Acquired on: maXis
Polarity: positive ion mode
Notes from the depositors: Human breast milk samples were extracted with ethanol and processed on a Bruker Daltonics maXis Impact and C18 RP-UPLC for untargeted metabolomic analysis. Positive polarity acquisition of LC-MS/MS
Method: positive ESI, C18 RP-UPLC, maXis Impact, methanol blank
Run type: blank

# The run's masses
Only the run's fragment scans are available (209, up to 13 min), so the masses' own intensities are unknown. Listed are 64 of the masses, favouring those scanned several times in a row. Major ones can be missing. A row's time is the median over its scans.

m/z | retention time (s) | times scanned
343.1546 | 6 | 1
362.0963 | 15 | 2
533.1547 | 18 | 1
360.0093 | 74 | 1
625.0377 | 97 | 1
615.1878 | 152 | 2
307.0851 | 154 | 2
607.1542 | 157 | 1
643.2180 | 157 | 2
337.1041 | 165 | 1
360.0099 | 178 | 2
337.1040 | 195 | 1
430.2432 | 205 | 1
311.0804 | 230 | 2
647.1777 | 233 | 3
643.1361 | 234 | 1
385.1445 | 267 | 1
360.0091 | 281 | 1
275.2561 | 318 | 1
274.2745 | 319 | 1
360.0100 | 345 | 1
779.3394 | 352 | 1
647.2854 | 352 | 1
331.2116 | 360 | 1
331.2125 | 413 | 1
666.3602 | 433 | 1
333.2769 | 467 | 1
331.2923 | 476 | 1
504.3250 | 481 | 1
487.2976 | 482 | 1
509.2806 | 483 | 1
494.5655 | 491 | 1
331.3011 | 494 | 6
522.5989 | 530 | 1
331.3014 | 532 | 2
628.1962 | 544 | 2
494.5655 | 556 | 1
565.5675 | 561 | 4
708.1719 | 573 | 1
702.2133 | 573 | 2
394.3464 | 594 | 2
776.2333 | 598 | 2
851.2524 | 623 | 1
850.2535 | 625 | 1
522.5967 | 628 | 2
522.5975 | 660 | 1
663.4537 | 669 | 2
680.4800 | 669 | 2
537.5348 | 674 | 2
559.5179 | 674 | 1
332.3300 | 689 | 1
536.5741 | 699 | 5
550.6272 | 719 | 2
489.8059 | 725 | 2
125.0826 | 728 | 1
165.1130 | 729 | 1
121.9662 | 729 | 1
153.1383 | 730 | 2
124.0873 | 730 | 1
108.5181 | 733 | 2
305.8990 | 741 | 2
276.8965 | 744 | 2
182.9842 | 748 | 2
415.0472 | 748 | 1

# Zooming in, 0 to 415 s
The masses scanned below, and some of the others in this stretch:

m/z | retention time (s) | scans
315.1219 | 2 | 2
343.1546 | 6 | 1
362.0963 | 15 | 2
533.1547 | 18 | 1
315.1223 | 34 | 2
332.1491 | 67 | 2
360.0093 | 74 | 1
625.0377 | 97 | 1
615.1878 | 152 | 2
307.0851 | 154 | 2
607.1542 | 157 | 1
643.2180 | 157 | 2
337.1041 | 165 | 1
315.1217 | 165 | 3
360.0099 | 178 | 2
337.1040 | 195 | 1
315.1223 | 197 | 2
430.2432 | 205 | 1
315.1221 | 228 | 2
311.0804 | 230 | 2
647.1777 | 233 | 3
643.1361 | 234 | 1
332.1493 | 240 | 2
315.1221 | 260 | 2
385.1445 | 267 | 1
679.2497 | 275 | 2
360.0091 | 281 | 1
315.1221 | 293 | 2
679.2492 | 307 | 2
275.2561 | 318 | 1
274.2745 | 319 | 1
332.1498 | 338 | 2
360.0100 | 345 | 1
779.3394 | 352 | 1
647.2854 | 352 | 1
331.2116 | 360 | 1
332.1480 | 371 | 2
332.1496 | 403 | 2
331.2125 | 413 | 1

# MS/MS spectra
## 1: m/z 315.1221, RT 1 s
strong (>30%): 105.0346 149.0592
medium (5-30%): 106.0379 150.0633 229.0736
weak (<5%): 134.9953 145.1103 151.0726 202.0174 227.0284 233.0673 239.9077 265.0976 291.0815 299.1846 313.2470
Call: [M+H]+ of C18H18O5, probably Diethylene glycol dibenzoate, O=C(OCCOCCOC(=O)c1ccccc1)c1ccccc1. This scan alone may not settle the call. Estimated probability 0.87.
Candidates for C18H18O5 [M+H]+, with the chance of each: Diethylene glycol dibenzoate, O=C(OCCOCCOC(=O)c1ccccc1)c1ccccc1, p=0.87; none of these, p=0.13
Assigned peaks: 149.0592 C9H9O2+ (piece *CCOC(=O)c1ccccc1)

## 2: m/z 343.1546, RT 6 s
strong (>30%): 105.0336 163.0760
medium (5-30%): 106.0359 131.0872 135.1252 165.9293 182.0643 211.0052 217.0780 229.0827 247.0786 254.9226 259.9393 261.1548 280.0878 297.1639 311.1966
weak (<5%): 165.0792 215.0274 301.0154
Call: [M+H]+ of C20H22O5; best candidate, uncertain: Di(propylene glycol) dibenzoate, CC(COCC(C)OC(=O)c1ccccc1)OC(=O)c1ccccc1. Estimated probability 0.57.
Candidates for C20H22O5 [M+H]+, with the chance of each: Di(propylene glycol) dibenzoate, CC(COCC(C)OC(=O)c1ccccc1)OC(=O)c1ccccc1, p=0.57; 2-(2-benzoyloxypropoxy)propyl benzoate, CC(COC(=O)c1ccccc1)OCC(C)OC(=O)c1ccccc1, p=0.15; 3-(3-benzoyloxypropoxy)propyl benzoate, O=C(OCCCOCCCOC(=O)c1ccccc1)c1ccccc1, p=0.11; 2-(1-benzoyloxypropan-2-yloxy)propyl benzoate, CC(COC(=O)c1ccccc1)OC(C)COC(=O)c1ccccc1, p=0.06; none of these, p=0.11
Assigned peaks: 163.0760 C10H11O2+; 105.0336 C7H5O+

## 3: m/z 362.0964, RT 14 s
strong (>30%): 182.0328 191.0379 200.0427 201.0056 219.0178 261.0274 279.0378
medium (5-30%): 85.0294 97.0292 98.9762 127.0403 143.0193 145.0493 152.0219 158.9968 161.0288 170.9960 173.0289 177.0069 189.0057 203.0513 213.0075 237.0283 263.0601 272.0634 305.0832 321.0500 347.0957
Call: Mass differences fit C6H10O5 to 200.0427, C6H12O6 to 182.0328. By mass alone: 97.0292 C5H5O2+.

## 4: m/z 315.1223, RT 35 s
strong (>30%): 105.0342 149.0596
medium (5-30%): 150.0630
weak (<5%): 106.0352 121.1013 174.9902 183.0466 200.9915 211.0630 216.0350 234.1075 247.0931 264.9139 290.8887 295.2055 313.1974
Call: [M+H]+ of C18H18O5; best candidate, uncertain: Diethylene glycol dibenzoate, O=C(OCCOCCOC(=O)c1ccccc1)c1ccccc1. Estimated probability 0.68. Likely class: Benzene and substituted derivatives. This scan alone may not settle the call.
Candidates for C18H18O5 [M+H]+, with the chance of each: Diethylene glycol dibenzoate, O=C(OCCOCCOC(=O)c1ccccc1)c1ccccc1, p=0.68; none of these, p=0.32
Assigned peaks: 149.0596 C9H9O2+; 105.0342 C7H5O+

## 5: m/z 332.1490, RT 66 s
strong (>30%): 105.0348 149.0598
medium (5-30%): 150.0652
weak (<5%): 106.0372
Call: Diethylene glycol dibenzoate, O=C(OCCOCCOC(=O)c1ccccc1)c1ccccc1; C18H18O5, [M+NH4]+. No standard was run. This scan alone may not settle the call. Estimated probability 0.91.
Candidates for C18H18O5 [M+NH4]+, with the chance of each: Diethylene glycol dibenzoate, O=C(OCCOCCOC(=O)c1ccccc1)c1ccccc1, p=0.91; none of these, p=0.09
Assigned peaks: 149.0598 C9H9O2+ (piece *CCOC(=O)c1ccccc1)

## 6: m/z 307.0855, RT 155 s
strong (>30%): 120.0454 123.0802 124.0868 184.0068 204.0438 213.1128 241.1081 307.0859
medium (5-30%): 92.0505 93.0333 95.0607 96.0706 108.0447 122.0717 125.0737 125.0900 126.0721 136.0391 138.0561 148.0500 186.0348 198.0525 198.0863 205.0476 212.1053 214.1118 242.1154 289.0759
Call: [M+H]+ of C13H14N4O3S, probably Cc1cc(C)nc(NS(=O)(=O)c2ccc(NC=O)cc2)n1. Estimated probability 0.71.
Candidates for C13H14N4O3S [M+H]+, with the chance of each: Cc1cc(C)nc(NS(=O)(=O)c2ccc(NC=O)cc2)n1, p=0.71; none of these, p=0.29
Assigned peaks: 307.0859 C13H15N4O3S+ precursor; 289.0759 C13H13N4O2S+ (loss of H2O); 242.1154 C13H14N4O+•; 241.1081 C13H13N4O+ (loss of H2O2S); 213.1128 C12H13N4+ (loss of CH2O3S); 204.0438 C6H10N3O3S+; 198.0863 C8H12N3O3+; 186.0348 C8H10O3S+•; 184.0068 C7H6NO3S+ (piece *S(=O)(=O)c1ccc(NC=O)cc1); 148.0500 C7H6N3O+; 136.0391 C7H6NO2+; 124.0868 C6H10N3+ (piece *Nc1nc(C)cc(C)n1); 123.0802 C8H11O+; 122.0717 C6H8N3+ (piece *Nc1nc(C)cc(C)n1); 108.0447 C6H6NO+; 95.0607 C5H7N2+; 93.0333 C6H5O+

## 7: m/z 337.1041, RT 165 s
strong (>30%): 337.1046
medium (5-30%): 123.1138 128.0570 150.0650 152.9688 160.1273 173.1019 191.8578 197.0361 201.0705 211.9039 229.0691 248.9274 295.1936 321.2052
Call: Ion formula C18H18NaO5+; adduct and structure open. Another ion of the same compound would help confirm this.

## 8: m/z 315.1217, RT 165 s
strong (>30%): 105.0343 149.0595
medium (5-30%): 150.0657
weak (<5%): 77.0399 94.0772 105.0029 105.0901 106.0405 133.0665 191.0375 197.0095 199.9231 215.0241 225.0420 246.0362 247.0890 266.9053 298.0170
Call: [M+H]+ of C18H18O5, probably Diethylene glycol dibenzoate, O=C(OCCOCCOC(=O)c1ccccc1)c1ccccc1. Estimated probability 0.72.
Candidates for C18H18O5 [M+H]+, with the chance of each: Diethylene glycol dibenzoate, O=C(OCCOCCOC(=O)c1ccccc1)c1ccccc1, p=0.72; none of these, p=0.28
Assigned peaks: 149.0595 C9H9O2+ (piece *CCOC(=O)c1ccccc1); 105.0343 C7H5O+ benzoyl

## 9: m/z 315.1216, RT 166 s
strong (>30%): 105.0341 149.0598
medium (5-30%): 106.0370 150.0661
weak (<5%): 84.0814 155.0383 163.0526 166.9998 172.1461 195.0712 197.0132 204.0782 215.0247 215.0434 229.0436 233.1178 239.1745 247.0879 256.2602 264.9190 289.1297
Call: [M+H]+ of C18H18O5; best candidate, uncertain: Diethylene glycol dibenzoate, O=C(OCCOCCOC(=O)c1ccccc1)c1ccccc1. This scan alone may not settle the call. Estimated probability 0.68.
Candidates for C18H18O5 [M+H]+, with the chance of each: Diethylene glycol dibenzoate, O=C(OCCOCCOC(=O)c1ccccc1)c1ccccc1, p=0.68; none of these, p=0.32
Assigned peaks: 149.0598 C9H9O2+; 105.0341 C7H5O+

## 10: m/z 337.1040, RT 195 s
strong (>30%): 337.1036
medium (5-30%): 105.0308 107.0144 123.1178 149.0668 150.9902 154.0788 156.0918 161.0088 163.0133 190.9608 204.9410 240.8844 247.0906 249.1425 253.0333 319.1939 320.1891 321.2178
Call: Ion formula C18H18NaO5+; adduct and structure open. Another ion of the same compound would help confirm this.

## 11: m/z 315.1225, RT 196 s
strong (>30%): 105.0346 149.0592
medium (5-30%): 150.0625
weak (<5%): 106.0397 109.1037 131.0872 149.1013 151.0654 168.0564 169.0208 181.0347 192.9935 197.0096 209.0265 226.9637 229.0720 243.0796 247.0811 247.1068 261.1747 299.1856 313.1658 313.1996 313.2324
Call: [M+H]+ of C18H18O5; a weak lead is Diethylene glycol dibenzoate, O=C(OCCOCCOC(=O)c1ccccc1)c1ccccc1 or something close to it. This scan alone may not settle the call. Estimated probability 0.69.
Candidates for C18H18O5 [M+H]+, with the chance of each: Diethylene glycol dibenzoate, O=C(OCCOCCOC(=O)c1ccccc1)c1ccccc1, p=0.36; 2-[2-(2-benzoyloxyethoxy)ethyl]benzoic acid, O=C(OCCOCCc1ccccc1C(=O)O)c1ccccc1, p=0.07; none of these, p=0.57
Assigned peaks: 149.0592 C9H9O2+

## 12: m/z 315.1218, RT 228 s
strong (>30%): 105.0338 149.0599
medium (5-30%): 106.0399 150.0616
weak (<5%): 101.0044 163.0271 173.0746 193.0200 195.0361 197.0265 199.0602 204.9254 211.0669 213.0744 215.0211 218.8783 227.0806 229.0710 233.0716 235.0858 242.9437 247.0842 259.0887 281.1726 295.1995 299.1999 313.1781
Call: [M+H]+ of C18H18O5; best candidate, uncertain: Diethylene glycol dibenzoate, O=C(OCCOCCOC(=O)c1ccccc1)c1ccccc1. This scan alone may not settle the call. Estimated probability 0.65.
Candidates for C18H18O5 [M+H]+, with the chance of each: Diethylene glycol dibenzoate, O=C(OCCOCCOC(=O)c1ccccc1)c1ccccc1, p=0.65; none of these, p=0.35
Assigned peaks: 149.0599 C9H9O2+; 105.0338 C7H5O+

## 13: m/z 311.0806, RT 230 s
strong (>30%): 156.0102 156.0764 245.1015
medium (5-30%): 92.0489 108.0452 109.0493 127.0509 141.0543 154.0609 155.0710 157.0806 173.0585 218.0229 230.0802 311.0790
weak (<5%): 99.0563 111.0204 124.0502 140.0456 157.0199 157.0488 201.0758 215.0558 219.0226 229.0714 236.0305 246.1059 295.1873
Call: [M+H]+ of C12H14N4O4S, probably Sulfadimethoxine, COc1cc(NS(=O)(=O)c2ccc(N)cc2)nc(OC)n1. Estimated probability 0.77. Likely class: Benzene and substituted derivatives.
Candidates for C12H14N4O4S [M+H]+, with the chance of each: Sulfadimethoxine, COc1cc(NS(=O)(=O)c2ccc(N)cc2)nc(OC)n1, p=0.77; sulphamoprine, COc1cc(OC)nc(NS(=O)(=O)c2ccc(N)cc2)n1, p=0.09; Sulfadoxine, COc1ncnc(NS(=O)(=O)c2ccc(N)cc2)c1OC, p=0.05; none of these, p=0.09
Assigned peaks: 311.0790 C12H15N4O4S+ precursor; 218.0229 C6H8N3O4S+ (piece *S(=O)(=O)Nc1cc(OC)nc(OC)n1); 173.0585 C9H7N3O+•; 157.0488 C7H9O4+; 156.0764 C6H10N3O2+ (piece *Nc1cc(OC)nc(OC)n1); 156.0102 C4H4N4OS+•; 155.0710 C8H11O3+; 154.0609 C6H8N3O2+ (piece *Nc1cc(OC)nc(OC)n1); 141.0543 C7H9O3+; 127.0509 C5H7N2O2+; 108.0452 C6H6NO+; 92.0489 C6H6N+ (piece *c1ccc(N)cc1)

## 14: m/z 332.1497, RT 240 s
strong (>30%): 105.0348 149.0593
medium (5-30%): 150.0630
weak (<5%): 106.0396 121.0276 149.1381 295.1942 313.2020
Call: [M+NH4]+ of C18H18O5, probably Diethylene glycol dibenzoate, O=C(OCCOCCOC(=O)c1ccccc1)c1ccccc1. Estimated probability 0.85. Likely class: Benzene and substituted derivatives. This scan alone may not settle the call.
Candidates for C18H18O5 [M+NH4]+, with the chance of each: Diethylene glycol dibenzoate, O=C(OCCOCCOC(=O)c1ccccc1)c1ccccc1, p=0.85; none of these, p=0.15
Assigned peaks: 149.0593 C9H9O2+ (piece *CCOC(=O)c1ccccc1)

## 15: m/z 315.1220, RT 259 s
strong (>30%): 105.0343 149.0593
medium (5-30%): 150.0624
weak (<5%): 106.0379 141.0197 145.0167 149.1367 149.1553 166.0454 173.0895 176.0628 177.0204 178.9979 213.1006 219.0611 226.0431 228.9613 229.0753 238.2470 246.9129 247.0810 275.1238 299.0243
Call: [M+H]+ of C18H18O5, probably Diethylene glycol dibenzoate, O=C(OCCOCCOC(=O)c1ccccc1)c1ccccc1. This scan alone may not settle the call. Estimated probability 0.87.
Candidates for C18H18O5 [M+H]+, with the chance of each: Diethylene glycol dibenzoate, O=C(OCCOCCOC(=O)c1ccccc1)c1ccccc1, p=0.87; none of these, p=0.13
Assigned peaks: 149.0593 C9H9O2+ (piece *CCOC(=O)c1ccccc1); 105.0343 C7H5O+ benzoyl

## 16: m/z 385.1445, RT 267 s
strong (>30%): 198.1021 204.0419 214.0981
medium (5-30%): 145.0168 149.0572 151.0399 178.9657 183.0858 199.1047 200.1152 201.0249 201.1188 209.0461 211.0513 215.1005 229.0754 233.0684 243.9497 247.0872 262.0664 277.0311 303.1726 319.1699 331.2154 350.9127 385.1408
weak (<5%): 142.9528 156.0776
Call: Ion C18H21N6O2S+, likely [M+H]+ of C18H20N6O2S; structure open. Estimated probability 0.76.
Candidates for C18H20N6O2S [M+H]+, with the chance of each: Cc1cc(C)nc(Nc2ccc(S(=O)(=O)Nc3nc(C)cc(C)n3)cc2)n1 (in silico), p=0.19; none of these, p=0.81
Assigned peaks: 385.1408 C18H21N6O2S+ precursor; 247.0872 C16H11N2O+; 214.0981 C12H12N3O+; 211.0513 C12H7N2O2+; 200.1152 C7H14N5O2+; 156.0776 C6H10N3O2+

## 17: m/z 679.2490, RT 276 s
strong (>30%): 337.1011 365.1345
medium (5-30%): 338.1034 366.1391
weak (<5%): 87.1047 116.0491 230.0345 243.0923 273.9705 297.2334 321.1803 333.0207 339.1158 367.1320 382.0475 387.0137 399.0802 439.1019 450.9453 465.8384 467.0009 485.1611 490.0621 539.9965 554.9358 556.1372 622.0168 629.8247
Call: Formula candidates: C35H39N2O12+ 0.11.

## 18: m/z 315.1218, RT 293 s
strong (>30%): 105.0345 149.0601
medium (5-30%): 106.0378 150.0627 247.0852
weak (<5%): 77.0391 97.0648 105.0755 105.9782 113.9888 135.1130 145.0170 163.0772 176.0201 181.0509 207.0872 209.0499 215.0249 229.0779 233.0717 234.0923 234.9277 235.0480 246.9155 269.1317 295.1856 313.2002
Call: [M+H]+ of C18H18O5, probably Diethylene glycol dibenzoate, O=C(OCCOCCOC(=O)c1ccccc1)c1ccccc1. This scan alone may not settle the call. Estimated probability 0.86.
Candidates for C18H18O5 [M+H]+, with the chance of each: Diethylene glycol dibenzoate, O=C(OCCOCCOC(=O)c1ccccc1)c1ccccc1, p=0.86; none of these, p=0.14
Assigned peaks: 149.0601 C9H9O2+ (piece *CCOC(=O)c1ccccc1); 77.0391 C6H5+ phenyl

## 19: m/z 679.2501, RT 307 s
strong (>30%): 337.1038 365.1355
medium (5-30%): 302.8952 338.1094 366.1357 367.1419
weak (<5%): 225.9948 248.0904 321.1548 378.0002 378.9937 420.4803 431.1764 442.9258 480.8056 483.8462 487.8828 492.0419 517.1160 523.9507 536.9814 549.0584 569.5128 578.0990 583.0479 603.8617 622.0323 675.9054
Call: Formula candidates: C35H39N2O12+ 0.12.

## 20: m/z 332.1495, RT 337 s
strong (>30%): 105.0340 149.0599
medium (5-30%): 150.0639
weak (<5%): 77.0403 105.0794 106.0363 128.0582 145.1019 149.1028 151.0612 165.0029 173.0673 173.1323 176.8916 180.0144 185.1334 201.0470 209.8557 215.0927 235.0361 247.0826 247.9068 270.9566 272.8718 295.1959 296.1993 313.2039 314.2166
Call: Ion formula probably C18H22NO5+. Another ion of the same compound would help confirm this. Estimated probability 0.82.
Assigned peaks: 149.0599 C9H9O2+; 105.0340 C7H5O+

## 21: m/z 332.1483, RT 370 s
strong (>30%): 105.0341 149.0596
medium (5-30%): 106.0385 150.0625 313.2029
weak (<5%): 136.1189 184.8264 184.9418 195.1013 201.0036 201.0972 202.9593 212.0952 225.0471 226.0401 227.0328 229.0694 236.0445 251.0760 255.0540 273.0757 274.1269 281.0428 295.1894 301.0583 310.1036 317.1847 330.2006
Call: Ion formula probably C18H22NO5+. This scan alone may not settle the call. Estimated probability 0.90.
Assigned peaks: 149.0596 C9H9O2+; 105.0341 C7H5O+

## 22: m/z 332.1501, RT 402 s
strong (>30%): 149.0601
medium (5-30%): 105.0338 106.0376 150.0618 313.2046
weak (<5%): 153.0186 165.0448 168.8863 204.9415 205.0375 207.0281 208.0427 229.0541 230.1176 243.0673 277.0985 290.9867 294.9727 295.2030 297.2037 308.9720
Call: Likely Diethylene glycol dibenzoate, O=C(OCCOCCOC(=O)c1ccccc1)c1ccccc1 or a close isomer (C18H18O5, [M+NH4]+). Estimated probability 0.87. Likely class: Benzene and substituted derivatives.
Candidates for C18H18O5 [M+NH4]+, with the chance of each: Diethylene glycol dibenzoate, O=C(OCCOCCOC(=O)c1ccccc1)c1ccccc1, p=0.44; none of these, p=0.56
Assigned peaks: 149.0601 C9H9O2+; 105.0338 C7H5O+

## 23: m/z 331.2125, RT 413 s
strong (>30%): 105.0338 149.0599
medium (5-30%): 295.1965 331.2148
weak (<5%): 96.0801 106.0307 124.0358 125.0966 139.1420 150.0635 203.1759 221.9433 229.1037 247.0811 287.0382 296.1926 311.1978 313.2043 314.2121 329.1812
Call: Formula candidates: C17H31O6+ 0.70; C18H27N4O2+ 0.17. If right, neutral C17H30O6, [M+H]+. Under C17H31O6+: assigned ions: 149.0599 C9H9O2+, 105.0338 C7H5O+.

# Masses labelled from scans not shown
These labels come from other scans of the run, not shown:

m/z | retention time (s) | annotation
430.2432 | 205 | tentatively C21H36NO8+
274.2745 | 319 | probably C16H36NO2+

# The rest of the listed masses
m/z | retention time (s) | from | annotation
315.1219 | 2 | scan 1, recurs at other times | likely Diethylene glycol dibenzoate, C18H18O5 [M+H]+, usually a lab contaminant (perhaps background, or a peak's tail)
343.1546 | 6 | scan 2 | tentatively Di(propylene glycol) dibenzoate, C20H22O5 [M+H]+, usually a lab contaminant
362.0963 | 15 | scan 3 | unlabelled
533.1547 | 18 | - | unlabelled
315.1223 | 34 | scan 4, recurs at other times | tentatively Diethylene glycol dibenzoate, C18H18O5 [M+H]+, usually a lab contaminant (perhaps background, or a peak's tail)
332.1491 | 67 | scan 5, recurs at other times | likely Diethylene glycol dibenzoate, C18H18O5 [M+NH4]+, usually a lab contaminant (perhaps background, or a peak's tail)
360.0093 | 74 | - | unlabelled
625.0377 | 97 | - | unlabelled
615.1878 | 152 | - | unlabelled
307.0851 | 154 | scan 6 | likely Cc1cc(C)nc(NS(=O)(=O)c2ccc(NC=O)cc2)n1, C13H14N4O3S [M+H]+
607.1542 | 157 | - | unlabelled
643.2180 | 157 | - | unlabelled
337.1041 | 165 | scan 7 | probably C18H18NaO5+
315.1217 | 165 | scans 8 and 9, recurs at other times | likely Diethylene glycol dibenzoate, C18H18O5 [M+H]+, usually a lab contaminant (perhaps background, or a peak's tail)
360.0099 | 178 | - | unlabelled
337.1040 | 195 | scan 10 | probably C18H18NaO5+
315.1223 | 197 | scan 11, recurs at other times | tentatively Diethylene glycol dibenzoate or an isomer, C18H18O5 [M+H]+, usually a lab contaminant (perhaps background, or a peak's tail)
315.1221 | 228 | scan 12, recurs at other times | tentatively Diethylene glycol dibenzoate, C18H18O5 [M+H]+, usually a lab contaminant (perhaps background, or a peak's tail)
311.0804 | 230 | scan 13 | likely Sulfadimethoxine, C12H14N4O4S [M+H]+, often an added standard
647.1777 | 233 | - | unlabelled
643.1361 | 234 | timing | probably [2M+Na]+ of the molecule that gives 311.0804 (likely Sulfadimethoxine), often an added standard
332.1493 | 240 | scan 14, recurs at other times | likely Diethylene glycol dibenzoate, C18H18O5 [M+NH4]+, usually a lab contaminant (perhaps background, or a peak's tail)
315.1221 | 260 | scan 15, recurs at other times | likely Diethylene glycol dibenzoate, C18H18O5 [M+H]+, usually a lab contaminant (perhaps background, or a peak's tail)
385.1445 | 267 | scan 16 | probably C18H20N6O2S [M+H]+
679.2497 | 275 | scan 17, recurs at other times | unlabelled (perhaps background, or a peak's tail)
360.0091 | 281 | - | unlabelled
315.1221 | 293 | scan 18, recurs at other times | likely Diethylene glycol dibenzoate, C18H18O5 [M+H]+, usually a lab contaminant (perhaps background, or a peak's tail)
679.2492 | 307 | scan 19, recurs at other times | unlabelled (perhaps background, or a peak's tail)
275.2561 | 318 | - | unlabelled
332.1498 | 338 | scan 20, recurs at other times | tentatively C18H22NO5+ (perhaps background, or a peak's tail)
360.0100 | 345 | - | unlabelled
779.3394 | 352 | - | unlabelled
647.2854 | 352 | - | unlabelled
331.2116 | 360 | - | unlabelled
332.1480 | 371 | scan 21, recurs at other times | tentatively C18H22NO5+ (perhaps background, or a peak's tail)
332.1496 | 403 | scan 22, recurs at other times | likely Diethylene glycol dibenzoate or an isomer, C18H18O5 [M+NH4]+, usually a lab contaminant (perhaps background, or a peak's tail)
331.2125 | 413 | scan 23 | unlabelled

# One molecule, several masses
- At 230 s, 2 masses probably come from one molecule, likely Sulfadimethoxine (C12H14N4O4S), often an added standard: 311.0804 [M+H]+ and 643.1361 [2M+Na]+.